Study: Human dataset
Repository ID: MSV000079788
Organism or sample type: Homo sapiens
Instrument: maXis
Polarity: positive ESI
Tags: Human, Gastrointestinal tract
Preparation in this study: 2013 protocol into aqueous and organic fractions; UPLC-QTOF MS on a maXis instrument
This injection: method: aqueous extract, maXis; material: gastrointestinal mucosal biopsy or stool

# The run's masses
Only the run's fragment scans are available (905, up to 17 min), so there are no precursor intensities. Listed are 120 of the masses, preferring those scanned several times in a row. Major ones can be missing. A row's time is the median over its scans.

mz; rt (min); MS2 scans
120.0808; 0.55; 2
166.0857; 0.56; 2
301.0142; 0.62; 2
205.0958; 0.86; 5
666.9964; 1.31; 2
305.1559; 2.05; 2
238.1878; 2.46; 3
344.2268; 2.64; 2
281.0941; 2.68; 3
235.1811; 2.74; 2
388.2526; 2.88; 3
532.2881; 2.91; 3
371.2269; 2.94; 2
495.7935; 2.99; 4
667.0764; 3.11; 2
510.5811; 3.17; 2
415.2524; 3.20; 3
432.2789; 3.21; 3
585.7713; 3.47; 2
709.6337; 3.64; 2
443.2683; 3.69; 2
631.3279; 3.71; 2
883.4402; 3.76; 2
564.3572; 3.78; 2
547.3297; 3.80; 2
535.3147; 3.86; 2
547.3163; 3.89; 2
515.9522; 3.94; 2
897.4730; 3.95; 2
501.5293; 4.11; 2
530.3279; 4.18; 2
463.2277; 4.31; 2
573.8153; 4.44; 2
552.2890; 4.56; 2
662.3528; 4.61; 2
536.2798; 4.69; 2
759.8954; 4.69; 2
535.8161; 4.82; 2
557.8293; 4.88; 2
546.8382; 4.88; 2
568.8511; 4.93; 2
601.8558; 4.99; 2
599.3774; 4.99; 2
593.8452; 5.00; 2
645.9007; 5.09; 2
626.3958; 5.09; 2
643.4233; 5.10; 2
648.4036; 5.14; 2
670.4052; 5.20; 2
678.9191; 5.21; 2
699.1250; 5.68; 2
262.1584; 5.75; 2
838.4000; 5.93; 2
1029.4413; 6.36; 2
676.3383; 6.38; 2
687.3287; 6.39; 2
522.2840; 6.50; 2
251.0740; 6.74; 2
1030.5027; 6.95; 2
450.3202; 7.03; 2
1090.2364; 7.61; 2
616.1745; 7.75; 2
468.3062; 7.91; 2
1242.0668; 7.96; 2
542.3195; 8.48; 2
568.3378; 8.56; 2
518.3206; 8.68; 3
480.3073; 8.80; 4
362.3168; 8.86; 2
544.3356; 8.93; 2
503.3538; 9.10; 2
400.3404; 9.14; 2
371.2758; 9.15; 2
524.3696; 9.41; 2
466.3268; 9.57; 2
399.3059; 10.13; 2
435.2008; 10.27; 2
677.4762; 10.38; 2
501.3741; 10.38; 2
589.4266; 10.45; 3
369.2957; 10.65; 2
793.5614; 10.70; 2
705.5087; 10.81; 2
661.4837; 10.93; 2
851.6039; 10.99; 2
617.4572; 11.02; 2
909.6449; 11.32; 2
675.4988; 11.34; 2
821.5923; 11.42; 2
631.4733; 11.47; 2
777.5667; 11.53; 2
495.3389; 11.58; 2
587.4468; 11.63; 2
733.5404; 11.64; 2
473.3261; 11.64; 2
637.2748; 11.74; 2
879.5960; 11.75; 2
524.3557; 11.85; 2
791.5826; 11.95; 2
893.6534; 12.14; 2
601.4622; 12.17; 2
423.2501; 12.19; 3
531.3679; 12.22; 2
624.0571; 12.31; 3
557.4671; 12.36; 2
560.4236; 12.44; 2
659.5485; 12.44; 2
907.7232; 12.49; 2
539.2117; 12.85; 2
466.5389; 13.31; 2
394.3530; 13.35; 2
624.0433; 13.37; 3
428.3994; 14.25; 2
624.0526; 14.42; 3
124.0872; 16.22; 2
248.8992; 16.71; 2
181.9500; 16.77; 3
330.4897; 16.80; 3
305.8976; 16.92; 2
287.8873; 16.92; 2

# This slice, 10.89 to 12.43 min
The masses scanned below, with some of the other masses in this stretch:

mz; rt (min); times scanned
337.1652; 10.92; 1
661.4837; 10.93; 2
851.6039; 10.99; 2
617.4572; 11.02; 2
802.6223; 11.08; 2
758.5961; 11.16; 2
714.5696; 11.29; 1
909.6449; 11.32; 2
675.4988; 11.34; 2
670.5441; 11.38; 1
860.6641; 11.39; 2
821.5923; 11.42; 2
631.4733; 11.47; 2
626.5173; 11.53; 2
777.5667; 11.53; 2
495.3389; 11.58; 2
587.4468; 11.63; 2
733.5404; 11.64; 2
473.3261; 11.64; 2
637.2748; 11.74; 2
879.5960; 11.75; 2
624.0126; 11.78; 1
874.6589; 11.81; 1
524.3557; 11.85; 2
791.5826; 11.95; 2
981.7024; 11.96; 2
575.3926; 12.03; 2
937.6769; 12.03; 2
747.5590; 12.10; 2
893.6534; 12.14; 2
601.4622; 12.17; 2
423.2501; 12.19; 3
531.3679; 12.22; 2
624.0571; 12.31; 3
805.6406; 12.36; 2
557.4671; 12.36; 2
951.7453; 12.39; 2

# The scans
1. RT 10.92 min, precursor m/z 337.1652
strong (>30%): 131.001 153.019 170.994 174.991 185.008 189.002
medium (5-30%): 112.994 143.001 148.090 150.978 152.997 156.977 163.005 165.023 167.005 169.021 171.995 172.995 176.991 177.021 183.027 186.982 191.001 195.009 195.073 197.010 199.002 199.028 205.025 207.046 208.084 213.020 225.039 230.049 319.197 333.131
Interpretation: Likely metal adduct ion. A better scan would help confirm this.

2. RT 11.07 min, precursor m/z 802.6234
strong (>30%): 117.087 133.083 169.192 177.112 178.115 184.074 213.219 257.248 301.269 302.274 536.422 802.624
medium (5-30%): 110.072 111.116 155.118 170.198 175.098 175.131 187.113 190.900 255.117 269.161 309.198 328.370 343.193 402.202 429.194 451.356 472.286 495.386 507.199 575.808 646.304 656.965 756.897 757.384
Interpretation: Best ion formula, uncertain: C45H89NO8P+. A better scan would help confirm this.

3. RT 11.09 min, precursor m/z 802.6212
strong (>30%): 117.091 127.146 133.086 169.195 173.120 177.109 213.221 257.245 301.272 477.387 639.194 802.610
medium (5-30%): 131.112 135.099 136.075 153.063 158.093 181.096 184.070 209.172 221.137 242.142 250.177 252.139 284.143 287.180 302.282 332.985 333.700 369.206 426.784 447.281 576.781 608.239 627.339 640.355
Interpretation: Fragments with one fitting formula: 169.195 C12H25+, 117.091 C6H13O2+.

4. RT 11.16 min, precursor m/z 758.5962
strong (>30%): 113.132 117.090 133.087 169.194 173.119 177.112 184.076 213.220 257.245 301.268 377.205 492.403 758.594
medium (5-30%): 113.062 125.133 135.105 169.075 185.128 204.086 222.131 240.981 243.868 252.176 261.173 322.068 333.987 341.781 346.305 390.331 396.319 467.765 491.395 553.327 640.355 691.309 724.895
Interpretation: Fragments with one fitting formula: 169.194 C12H25+, 113.132 C8H17+.

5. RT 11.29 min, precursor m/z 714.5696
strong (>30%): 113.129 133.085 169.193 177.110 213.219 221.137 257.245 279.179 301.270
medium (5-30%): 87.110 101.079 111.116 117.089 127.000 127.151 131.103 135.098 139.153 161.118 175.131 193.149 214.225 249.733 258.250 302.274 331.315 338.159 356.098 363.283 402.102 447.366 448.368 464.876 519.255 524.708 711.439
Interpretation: Fragments with one fitting formula: 169.193 C12H25+, 111.116 C8H15+.

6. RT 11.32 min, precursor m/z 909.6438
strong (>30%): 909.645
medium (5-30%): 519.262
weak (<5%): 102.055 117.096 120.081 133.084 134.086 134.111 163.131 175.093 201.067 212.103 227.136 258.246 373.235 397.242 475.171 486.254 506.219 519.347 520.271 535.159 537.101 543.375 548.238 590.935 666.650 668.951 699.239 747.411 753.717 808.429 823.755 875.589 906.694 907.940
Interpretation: Fragments with one fitting formula: 163.131 C8H19O3+, 102.055 C4H8NO2+.

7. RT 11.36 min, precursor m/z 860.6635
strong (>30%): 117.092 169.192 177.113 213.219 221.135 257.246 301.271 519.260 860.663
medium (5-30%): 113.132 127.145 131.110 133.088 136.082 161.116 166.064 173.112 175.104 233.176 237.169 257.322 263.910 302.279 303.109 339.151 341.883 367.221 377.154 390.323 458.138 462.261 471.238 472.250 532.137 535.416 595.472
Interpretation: Fragments with one fitting formula: 117.092 C6H13O2+, 113.132 C8H17+.

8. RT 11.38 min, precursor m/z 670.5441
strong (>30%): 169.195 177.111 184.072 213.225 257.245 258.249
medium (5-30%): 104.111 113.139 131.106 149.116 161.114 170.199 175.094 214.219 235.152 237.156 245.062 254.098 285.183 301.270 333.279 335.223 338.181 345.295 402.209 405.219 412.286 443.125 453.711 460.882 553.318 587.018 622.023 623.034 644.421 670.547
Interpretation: Fragments with one fitting formula: 169.195 C12H25+, 149.116 C7H17O3+.

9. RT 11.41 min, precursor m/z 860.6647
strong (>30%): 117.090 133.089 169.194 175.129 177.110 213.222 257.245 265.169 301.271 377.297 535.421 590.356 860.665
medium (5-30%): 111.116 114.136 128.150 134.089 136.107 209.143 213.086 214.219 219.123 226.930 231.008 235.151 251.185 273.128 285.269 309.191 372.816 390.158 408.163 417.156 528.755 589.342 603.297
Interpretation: Fragments with one fitting formula: 169.194 C12H25+, 111.116 C8H15+.

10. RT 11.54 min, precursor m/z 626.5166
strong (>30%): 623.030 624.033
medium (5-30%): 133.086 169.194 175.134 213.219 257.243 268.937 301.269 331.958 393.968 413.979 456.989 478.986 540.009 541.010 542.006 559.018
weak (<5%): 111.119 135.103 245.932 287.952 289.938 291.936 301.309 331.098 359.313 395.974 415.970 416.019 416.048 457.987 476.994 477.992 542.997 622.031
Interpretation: Best ion formula, uncertain: C33H72NO9+. Some main peaks are unassigned, so the spectrum may be mixed.

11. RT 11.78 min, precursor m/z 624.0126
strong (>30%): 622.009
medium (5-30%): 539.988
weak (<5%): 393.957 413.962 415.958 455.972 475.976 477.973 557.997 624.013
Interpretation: Likely inorganic or metal-containing ion.

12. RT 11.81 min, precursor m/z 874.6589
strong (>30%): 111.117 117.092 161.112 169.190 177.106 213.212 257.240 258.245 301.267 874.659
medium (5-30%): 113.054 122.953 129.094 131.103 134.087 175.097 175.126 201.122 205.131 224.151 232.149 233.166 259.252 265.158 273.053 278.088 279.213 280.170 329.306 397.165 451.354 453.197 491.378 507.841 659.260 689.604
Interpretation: Fragments with one fitting formula: 111.117 C8H15+.

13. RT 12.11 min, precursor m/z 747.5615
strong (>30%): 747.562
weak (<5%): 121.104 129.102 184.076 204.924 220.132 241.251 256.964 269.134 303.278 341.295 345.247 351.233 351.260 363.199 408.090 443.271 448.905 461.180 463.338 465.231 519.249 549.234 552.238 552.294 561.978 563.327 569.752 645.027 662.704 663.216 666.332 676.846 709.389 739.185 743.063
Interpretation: Best ion formula, uncertain: C40H80N2O8P+. A better scan would help confirm this.

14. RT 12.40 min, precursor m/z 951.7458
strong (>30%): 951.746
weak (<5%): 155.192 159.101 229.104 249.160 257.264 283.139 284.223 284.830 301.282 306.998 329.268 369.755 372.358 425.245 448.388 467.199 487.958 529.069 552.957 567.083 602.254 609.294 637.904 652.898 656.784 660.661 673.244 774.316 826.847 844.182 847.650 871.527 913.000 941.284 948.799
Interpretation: Best ion formula, uncertain: C55H104N2O8P+. A better scan would help confirm this.

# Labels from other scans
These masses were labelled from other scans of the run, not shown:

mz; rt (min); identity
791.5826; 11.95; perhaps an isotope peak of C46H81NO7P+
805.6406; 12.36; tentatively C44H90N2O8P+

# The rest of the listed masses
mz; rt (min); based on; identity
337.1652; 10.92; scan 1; probably a metal adduct ion
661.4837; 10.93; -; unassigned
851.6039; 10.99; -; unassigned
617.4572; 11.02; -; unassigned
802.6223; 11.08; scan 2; tentatively C45H89NO8P+
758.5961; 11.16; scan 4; unassigned
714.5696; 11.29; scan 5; unassigned
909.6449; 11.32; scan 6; unassigned
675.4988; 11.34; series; likely a PEG-type polymer or detergent, one of a series 44.026 Da apart in neutral mass
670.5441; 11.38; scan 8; unassigned
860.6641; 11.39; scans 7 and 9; unassigned
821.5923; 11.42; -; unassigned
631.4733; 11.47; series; likely a PEG-type polymer or detergent, one of a series 44.026 Da apart in neutral mass
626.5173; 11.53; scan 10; tentatively C33H72NO9+ (the spectrum may be mixed)
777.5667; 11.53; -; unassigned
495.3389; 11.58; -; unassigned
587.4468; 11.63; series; likely a PEG-type polymer or detergent, one of a series 44.026 Da apart in neutral mass
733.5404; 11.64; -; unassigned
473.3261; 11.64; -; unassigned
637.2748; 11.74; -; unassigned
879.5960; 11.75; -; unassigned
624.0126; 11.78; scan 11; probably an inorganic or metal-containing ion
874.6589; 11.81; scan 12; unassigned
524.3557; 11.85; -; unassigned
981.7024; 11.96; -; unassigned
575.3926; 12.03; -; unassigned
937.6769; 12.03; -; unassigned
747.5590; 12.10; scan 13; tentatively C40H80N2O8P+
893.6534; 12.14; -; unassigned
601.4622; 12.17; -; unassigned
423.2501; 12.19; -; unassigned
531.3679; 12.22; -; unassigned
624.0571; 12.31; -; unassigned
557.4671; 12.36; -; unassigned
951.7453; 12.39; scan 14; tentatively C55H104N2O8P+